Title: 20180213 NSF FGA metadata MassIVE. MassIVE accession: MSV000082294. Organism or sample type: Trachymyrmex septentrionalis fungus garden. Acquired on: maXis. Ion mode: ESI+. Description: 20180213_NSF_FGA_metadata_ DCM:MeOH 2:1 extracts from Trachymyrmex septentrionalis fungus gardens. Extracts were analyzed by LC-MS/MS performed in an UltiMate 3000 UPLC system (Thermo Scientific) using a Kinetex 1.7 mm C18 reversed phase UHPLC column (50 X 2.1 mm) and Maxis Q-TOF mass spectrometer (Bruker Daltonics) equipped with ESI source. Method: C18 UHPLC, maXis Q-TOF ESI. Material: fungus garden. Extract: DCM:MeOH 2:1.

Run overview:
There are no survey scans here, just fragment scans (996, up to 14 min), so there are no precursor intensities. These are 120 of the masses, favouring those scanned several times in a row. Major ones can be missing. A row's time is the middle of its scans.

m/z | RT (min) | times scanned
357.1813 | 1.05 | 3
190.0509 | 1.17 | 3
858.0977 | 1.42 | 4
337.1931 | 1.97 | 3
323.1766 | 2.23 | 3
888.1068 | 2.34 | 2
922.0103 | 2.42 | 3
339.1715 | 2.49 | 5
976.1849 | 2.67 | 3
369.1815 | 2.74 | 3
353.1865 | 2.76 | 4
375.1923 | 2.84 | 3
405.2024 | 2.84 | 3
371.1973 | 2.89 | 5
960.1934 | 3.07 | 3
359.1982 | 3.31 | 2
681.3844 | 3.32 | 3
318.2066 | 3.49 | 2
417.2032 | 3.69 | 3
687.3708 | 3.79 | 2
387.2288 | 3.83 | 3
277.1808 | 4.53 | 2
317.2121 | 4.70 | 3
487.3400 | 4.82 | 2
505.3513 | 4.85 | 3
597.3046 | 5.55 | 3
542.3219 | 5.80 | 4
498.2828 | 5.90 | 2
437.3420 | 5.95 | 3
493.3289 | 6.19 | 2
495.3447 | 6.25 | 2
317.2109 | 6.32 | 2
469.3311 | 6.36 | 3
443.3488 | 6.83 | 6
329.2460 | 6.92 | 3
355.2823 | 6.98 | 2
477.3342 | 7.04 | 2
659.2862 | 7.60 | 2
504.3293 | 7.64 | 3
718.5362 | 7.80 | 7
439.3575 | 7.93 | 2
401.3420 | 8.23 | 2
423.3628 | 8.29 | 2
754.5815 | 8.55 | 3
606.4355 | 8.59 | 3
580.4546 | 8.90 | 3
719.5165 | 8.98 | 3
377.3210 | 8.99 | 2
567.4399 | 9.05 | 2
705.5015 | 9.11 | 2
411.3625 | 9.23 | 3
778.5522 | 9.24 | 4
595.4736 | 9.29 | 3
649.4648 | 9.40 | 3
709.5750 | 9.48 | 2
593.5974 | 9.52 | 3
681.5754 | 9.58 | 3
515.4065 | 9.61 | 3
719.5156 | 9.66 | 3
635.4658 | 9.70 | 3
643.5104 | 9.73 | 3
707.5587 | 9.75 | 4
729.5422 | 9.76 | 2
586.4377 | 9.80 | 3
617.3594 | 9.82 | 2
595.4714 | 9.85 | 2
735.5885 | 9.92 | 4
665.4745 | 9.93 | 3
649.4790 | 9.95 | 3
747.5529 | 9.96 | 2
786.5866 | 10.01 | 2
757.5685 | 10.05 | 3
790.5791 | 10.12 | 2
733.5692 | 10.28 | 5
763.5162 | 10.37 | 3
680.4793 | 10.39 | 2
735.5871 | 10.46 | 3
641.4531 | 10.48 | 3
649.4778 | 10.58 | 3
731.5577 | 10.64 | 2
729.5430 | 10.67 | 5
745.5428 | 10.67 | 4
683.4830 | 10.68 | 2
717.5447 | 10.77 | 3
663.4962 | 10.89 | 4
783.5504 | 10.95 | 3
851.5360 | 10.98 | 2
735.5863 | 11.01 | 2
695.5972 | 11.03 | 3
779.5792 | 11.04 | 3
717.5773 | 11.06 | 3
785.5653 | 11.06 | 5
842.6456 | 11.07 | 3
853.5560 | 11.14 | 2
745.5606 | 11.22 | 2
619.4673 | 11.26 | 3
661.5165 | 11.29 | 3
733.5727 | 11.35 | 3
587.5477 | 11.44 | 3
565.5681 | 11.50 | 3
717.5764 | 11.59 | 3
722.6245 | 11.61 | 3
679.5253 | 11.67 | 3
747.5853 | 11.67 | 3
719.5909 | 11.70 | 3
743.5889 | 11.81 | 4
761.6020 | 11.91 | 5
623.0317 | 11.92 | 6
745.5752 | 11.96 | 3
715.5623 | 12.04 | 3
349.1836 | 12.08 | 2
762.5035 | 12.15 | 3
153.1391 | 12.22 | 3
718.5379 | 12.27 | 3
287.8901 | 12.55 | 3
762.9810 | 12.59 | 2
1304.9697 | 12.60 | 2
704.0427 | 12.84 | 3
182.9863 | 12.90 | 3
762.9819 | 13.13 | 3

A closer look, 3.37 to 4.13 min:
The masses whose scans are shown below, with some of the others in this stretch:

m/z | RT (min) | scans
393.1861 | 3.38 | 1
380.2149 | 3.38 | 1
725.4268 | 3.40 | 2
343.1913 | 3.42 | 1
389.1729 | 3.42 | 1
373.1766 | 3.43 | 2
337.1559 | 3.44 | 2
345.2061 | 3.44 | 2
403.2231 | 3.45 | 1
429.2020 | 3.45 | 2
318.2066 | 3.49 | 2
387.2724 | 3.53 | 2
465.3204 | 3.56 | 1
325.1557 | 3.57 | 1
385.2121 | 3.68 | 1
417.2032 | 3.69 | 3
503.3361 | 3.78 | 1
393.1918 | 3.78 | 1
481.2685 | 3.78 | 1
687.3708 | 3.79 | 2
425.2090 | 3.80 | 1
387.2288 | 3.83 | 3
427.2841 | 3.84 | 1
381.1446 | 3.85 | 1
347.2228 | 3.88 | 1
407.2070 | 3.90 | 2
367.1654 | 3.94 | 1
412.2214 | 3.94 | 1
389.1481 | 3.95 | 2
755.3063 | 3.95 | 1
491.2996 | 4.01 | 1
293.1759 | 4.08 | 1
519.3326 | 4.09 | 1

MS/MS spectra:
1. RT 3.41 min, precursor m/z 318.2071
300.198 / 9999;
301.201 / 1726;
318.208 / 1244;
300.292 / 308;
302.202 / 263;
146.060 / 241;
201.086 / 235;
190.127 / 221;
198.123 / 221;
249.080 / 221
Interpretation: Mass differences fit H2O to 300.198. Ion formula probably C19H28NO3+. This scan alone may not settle the call. Estimated probability 0.75.

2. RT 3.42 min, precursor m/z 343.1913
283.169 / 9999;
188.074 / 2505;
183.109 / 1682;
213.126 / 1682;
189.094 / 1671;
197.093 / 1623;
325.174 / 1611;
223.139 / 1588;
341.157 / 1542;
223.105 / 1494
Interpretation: Mass differences fit C2H4O2 to 283.169.

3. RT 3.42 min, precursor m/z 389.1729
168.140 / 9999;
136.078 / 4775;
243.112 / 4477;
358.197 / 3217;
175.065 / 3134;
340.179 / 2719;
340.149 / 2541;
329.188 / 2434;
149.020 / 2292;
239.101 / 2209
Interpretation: No annotation.

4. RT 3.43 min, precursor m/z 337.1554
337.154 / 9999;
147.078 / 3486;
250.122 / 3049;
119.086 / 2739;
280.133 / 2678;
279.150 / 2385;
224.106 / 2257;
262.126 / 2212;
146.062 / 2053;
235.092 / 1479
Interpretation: Fragments with one fitting formula: 119.086 C9H11+.

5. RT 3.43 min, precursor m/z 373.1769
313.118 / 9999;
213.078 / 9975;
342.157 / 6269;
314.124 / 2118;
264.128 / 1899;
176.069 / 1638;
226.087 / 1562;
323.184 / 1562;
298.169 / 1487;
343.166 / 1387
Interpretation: Mass differences fit CH2O to 343.166.

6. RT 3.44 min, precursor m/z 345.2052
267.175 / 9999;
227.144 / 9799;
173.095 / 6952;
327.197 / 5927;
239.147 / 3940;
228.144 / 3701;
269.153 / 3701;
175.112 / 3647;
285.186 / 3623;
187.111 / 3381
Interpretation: Likely formula C21H28O4 ([M+H]+, ion C21H29O4+). Estimated probability 0.88.
Chance of each structure for C21H28O4 [M+H]+: Anecortave, CC12CCC(=O)C=C1CCC1C2=CCC2(C)C1CCC2(O)C(=O)CO: 0.31; COC(=O)C1(O)CCC2C3CCC4=CC(=O)CCC4(C)C3=CCC21C: 0.11; CC(=O)OC1CC2(C)C(=O)CCC2C2C(C)CC3=CC(=O)CCC3C12: 0.03; not listed: 0.55

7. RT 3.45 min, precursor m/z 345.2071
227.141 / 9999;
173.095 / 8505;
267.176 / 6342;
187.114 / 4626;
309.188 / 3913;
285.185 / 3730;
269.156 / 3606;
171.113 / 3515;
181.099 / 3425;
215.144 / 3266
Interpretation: Mass differences fit C2H4O2 to 285.185. The ion is C21H29O4+.

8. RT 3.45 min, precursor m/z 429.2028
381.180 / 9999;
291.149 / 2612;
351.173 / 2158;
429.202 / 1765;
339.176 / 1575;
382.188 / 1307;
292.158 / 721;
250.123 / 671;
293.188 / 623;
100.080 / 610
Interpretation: No confident match or formula.

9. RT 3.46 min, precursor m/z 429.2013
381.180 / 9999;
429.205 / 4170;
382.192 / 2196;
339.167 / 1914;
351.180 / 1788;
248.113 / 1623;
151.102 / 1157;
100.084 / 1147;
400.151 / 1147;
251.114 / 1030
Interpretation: Unknown.

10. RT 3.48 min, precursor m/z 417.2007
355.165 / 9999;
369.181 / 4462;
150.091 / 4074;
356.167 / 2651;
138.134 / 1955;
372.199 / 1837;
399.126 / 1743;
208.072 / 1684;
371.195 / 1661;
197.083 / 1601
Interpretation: Mass differences fit CH2O2 to 371.195.

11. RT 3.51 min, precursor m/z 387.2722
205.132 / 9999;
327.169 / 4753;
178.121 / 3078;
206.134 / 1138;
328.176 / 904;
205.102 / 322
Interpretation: The ion is C20H36N4NaO2+. Estimated probability 0.98.

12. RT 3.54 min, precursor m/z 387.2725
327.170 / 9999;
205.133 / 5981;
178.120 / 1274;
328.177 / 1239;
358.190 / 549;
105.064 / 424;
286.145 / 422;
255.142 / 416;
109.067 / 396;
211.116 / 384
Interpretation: The ion is C20H36N4NaO2+. This scan alone may not settle the call. Much of the strong signal is not assigned to this ion.

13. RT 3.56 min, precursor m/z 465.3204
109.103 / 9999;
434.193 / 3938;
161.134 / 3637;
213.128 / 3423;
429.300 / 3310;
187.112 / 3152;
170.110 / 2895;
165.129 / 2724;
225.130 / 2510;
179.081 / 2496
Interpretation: Mass differences fit 2 H2O to 429.300. Ion formula probably C27H45O6+. Much of the strong signal is not assigned to this ion.

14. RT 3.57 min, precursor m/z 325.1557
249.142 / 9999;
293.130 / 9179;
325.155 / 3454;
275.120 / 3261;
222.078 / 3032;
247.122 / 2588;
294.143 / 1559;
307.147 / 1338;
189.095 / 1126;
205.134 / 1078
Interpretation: Mass differences fit CH4O to 293.130. Tentative formulas, best first: C16H25N2O3S+, score 0.13.

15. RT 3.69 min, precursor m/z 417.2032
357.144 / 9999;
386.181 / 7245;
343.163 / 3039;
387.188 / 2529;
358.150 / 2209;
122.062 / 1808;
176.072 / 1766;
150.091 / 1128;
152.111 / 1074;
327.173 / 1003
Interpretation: Likely formula C22H28N2O6 ([M+H]+, ion C22H29N2O6+). Estimated probability 0.84.

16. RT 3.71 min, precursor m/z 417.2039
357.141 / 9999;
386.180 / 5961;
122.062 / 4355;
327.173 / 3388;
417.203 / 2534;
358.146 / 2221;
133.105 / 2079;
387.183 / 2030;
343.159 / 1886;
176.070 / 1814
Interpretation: Likely formula C22H28N2O6 ([M+H]+, ion C22H29N2O6+). This scan alone may not settle the call. Estimated probability 0.78.

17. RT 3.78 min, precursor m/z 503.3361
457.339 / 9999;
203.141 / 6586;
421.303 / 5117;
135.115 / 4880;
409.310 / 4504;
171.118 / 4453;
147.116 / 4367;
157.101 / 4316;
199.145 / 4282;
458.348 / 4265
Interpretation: Ion formula probably C30H47O6+. Much of the strong signal is not assigned to this ion.

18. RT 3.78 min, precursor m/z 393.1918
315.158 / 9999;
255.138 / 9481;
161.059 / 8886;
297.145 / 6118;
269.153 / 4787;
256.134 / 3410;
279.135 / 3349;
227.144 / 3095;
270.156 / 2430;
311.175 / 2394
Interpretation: Fragments: 315.158 C19H23O4+, 255.138 C17H19O2+, 161.059 C10H9O2+. Ion formula probably C21H29O7+. Estimated probability 0.63.

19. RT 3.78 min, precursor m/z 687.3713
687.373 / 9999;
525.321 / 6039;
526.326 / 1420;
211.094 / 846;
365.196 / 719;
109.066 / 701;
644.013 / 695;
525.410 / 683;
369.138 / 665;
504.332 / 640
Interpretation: Mass differences fit C6H10O5 to 525.321. Ion formula probably C36H56NaO11+. Estimated probability 0.77.
Chance of each structure for C36H56O11 [M+Na]+: Ilexsaponin A1, CC1CCC2(C(=O)OC3OC(CO)C(O)C(O)C3O)CCC3(C)C(=CCC4C5(C)CCC(O)C(C)(C(=O)O)C5CCC43C)C2C1(C)O: 0.10; not listed: 0.90

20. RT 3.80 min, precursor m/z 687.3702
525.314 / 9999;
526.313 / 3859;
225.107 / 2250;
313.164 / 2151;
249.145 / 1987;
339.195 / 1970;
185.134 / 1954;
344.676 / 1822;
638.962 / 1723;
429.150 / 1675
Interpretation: Mass differences fit C6H10O5 to 525.314. Ion formula probably C36H56NaO11+. Estimated probability 0.62.

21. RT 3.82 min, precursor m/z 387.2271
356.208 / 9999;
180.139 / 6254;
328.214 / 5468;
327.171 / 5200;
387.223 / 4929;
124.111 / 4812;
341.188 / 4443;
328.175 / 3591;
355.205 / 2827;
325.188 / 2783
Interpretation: Ion formula probably C22H31N2O4+. Estimated probability 0.55.

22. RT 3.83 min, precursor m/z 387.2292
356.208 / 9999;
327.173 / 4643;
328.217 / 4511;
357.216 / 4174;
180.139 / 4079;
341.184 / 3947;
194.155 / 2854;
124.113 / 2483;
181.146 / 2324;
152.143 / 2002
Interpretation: Fragments with one fitting formula: 124.113 C8H14N+.

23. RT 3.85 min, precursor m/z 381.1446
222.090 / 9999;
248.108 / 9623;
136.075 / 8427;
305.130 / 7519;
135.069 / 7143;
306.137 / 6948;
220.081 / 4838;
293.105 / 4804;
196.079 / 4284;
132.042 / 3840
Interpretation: Unknown.

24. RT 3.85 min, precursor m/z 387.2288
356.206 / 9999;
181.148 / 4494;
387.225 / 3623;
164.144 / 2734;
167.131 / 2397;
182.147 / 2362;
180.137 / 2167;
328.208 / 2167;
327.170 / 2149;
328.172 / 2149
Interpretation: Fragments with one fitting formula: 164.144 C11H18N+.

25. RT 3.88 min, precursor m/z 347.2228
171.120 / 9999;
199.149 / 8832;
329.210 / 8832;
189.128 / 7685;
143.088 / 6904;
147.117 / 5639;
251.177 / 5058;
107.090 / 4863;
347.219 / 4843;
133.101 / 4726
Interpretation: Mass differences fit H2O to 329.210. Ion formula probably C21H31O4+. Much of the strong signal is not assigned to this ion.

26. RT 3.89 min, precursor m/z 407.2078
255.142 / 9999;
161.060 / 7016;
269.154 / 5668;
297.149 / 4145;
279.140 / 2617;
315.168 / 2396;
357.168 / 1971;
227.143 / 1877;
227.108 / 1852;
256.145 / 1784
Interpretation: Mass differences fit C6H12O6 to 227.143.

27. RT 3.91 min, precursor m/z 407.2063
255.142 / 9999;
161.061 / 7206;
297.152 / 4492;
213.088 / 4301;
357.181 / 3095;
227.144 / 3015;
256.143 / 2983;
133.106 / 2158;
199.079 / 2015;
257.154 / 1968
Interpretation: Mass differences fit C6H12O6 to 227.144.

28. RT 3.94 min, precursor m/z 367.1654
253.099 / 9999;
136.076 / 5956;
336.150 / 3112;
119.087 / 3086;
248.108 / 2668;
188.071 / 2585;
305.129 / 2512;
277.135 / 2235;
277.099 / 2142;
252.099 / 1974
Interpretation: Peaks explained: 305.129 C19H17N2O2+, 253.099 C20H13+, 252.099 C16H14NO2+, 248.108 C17H14NO+, 188.071 C11H10NO2+, 136.076 C8H10NO+. Likely formula C21H22N2O4 ([M+H]+, ion C21H23N2O4+). Estimated probability 0.90.

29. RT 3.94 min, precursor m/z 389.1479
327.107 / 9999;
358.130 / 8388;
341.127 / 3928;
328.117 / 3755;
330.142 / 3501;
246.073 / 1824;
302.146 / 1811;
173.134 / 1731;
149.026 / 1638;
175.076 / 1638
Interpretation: Comes out with scan 28, and together they fit one molecule, C21H22N2O4, as [M+H]+ there and [M+Na]+ here. That would make the ion C21H22N2NaO4+.

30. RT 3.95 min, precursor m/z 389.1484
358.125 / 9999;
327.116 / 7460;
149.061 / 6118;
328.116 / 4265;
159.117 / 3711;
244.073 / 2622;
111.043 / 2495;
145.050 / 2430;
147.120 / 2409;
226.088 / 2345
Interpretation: Comes out with scan 28, and together they fit one molecule, C21H22N2O4, as [M+H]+ there and [M+Na]+ here. The ion is then C21H22N2NaO4+.

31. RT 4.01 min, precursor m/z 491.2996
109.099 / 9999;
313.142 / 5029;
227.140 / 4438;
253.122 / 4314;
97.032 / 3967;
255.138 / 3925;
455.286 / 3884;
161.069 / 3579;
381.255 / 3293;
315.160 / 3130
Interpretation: Ion formula probably C28H43O7+. The call may need more than this one scan. Much of the strong signal is not assigned to this ion.

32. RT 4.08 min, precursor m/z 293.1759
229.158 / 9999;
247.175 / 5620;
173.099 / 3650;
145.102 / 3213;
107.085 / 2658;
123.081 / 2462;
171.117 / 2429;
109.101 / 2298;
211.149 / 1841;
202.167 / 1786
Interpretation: Fragments: 229.158 C16H21O+, 145.102 C11H13+, 107.085 C8H11+. Ion formula probably C17H25O4+.

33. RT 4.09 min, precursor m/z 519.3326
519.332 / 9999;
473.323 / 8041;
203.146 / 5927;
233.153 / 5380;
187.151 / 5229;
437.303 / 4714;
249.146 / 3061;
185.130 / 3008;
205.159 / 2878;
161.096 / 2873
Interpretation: Likely formula C30H46O7 ([M+H]+, ion C30H47O7+). Estimated probability 0.97.

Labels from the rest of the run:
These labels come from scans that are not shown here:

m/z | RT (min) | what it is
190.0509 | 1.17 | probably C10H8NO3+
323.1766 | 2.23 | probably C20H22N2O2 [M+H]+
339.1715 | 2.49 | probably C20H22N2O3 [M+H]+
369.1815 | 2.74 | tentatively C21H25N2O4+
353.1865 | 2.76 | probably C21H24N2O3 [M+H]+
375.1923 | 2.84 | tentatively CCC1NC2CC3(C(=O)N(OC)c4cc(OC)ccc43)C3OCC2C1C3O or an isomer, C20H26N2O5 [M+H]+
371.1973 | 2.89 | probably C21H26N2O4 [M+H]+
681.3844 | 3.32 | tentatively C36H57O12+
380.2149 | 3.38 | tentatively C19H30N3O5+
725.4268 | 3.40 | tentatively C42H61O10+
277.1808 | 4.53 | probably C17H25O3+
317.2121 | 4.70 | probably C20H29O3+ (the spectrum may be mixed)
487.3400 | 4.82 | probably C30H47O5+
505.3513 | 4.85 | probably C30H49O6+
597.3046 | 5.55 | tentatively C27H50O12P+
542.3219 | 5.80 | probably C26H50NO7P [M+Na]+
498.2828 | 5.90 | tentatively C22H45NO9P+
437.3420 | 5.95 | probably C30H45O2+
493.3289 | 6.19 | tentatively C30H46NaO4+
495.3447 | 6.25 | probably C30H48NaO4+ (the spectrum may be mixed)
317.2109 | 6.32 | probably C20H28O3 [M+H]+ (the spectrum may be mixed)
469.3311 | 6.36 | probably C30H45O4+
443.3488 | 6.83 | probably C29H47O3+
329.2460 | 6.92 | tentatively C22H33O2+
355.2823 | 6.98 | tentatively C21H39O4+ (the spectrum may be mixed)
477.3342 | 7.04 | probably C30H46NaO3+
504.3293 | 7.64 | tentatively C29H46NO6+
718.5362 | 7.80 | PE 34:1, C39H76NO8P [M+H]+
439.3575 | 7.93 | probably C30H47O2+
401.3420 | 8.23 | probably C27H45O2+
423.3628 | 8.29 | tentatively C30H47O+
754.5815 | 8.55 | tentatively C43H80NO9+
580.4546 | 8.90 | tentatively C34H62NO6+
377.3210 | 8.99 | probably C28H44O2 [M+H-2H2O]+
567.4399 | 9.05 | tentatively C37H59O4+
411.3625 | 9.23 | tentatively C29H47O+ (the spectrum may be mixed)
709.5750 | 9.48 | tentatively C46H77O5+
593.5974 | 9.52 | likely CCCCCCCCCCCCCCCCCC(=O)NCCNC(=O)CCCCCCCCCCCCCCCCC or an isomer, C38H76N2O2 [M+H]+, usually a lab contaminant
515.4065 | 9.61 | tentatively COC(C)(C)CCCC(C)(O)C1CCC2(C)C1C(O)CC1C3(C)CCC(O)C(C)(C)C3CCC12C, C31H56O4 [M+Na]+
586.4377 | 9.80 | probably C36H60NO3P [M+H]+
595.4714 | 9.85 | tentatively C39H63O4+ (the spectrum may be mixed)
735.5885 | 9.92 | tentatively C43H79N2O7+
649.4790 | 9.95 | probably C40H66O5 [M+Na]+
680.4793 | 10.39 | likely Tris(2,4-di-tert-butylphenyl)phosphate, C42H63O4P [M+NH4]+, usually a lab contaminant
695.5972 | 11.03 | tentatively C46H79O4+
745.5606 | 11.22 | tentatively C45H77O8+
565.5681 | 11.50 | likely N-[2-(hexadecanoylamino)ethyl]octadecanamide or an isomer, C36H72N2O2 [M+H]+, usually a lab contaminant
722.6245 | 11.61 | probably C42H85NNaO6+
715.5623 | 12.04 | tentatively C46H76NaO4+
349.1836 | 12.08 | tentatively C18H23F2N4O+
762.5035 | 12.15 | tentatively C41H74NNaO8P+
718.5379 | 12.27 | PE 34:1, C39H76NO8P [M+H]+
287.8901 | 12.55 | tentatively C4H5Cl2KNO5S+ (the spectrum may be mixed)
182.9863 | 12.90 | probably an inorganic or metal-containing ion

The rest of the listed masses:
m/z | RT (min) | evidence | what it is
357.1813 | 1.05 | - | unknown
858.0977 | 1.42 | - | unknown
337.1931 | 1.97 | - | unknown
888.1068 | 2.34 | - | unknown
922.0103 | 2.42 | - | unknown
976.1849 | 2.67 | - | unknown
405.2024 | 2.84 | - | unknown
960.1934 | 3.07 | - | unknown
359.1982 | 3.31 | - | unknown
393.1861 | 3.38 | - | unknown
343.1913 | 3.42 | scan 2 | unknown
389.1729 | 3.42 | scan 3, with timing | probably [M+2Na-H]+ of the molecule that gives 345.2061 (C21H28O4)
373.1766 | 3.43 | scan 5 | unknown
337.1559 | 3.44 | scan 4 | unknown
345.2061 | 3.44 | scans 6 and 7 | probably C21H28O4 [M+H]+
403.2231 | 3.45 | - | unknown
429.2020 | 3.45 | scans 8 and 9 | unknown
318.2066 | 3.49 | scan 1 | tentatively C19H28NO3+
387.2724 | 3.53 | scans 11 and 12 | C20H36N4NaO2+
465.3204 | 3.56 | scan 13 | tentatively C27H45O6+ (the spectrum may be mixed)
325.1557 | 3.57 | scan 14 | unknown
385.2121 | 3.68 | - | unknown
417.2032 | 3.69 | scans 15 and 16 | probably C22H28N2O6 [M+H]+
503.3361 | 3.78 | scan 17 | tentatively C30H47O6+ (the spectrum may be mixed)
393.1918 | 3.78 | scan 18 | tentatively C21H29O7+
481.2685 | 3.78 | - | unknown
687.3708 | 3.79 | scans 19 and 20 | tentatively C36H56NaO11+
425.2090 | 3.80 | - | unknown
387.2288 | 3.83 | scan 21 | tentatively C22H31N2O4+
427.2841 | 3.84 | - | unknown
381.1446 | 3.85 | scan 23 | unknown
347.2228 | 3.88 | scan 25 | tentatively C21H31O4+ (the spectrum may be mixed)
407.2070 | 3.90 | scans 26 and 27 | unknown
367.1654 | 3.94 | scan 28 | probably C21H22N2O4 [M+H]+
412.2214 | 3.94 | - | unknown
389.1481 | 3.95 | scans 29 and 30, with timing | probably [M+Na]+ of the molecule that gives 367.1654 (C21H22N2O4)
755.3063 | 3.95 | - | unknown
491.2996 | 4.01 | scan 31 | tentatively C28H43O7+ (the spectrum may be mixed)
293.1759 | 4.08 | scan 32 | tentatively C17H25O4+
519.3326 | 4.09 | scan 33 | probably C30H46O7 [M+H]+
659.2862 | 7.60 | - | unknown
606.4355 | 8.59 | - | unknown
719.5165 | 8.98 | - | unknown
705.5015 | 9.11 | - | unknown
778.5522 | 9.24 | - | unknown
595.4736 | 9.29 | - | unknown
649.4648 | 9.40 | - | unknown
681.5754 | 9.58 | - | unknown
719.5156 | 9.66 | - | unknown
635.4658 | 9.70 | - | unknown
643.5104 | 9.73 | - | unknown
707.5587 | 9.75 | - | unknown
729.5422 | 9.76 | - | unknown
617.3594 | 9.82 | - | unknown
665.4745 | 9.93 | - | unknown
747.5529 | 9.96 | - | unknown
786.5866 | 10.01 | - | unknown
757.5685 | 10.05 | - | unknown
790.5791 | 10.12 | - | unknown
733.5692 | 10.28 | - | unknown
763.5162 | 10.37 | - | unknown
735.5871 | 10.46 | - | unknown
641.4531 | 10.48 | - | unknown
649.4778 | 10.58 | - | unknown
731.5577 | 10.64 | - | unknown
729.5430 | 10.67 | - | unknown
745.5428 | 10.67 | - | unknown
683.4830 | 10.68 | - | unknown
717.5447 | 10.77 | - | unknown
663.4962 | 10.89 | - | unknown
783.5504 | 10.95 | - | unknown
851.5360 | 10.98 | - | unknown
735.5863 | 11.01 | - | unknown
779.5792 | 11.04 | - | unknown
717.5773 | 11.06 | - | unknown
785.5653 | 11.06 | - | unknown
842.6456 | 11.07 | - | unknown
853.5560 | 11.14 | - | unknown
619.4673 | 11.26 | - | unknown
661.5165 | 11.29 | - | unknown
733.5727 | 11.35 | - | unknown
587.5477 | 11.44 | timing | probably [M+Na]+ of the molecule that gives 565.5681 (likely N-[2-(hexadecanoylamino)ethyl]octadecanamide or an isomer), usually a lab contaminant
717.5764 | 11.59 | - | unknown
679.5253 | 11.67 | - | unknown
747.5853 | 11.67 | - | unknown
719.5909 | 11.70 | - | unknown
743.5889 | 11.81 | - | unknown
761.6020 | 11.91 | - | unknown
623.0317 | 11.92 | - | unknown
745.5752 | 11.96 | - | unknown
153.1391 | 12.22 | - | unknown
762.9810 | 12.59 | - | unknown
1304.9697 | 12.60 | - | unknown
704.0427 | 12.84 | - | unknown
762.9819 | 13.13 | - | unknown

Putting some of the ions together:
- At 3.44 min, 2 masses probably come from one molecule, C21H28O4: 345.2061 [M+H]+ and 389.1729 [M+2Na-H]+.
- At 3.94 min, 2 masses probably come from one molecule, C21H22N2O4: 367.1654 [M+H]+ and 389.1481 [M+Na]+.
- At 11.50 min, 2 masses probably come from one molecule, likely N-[2-(hexadecanoylamino)ethyl]octadecanamide or an isomer (C36H72N2O2), usually a lab contaminant: 565.5681 [M+H]+ and 587.5477 [M+Na]+.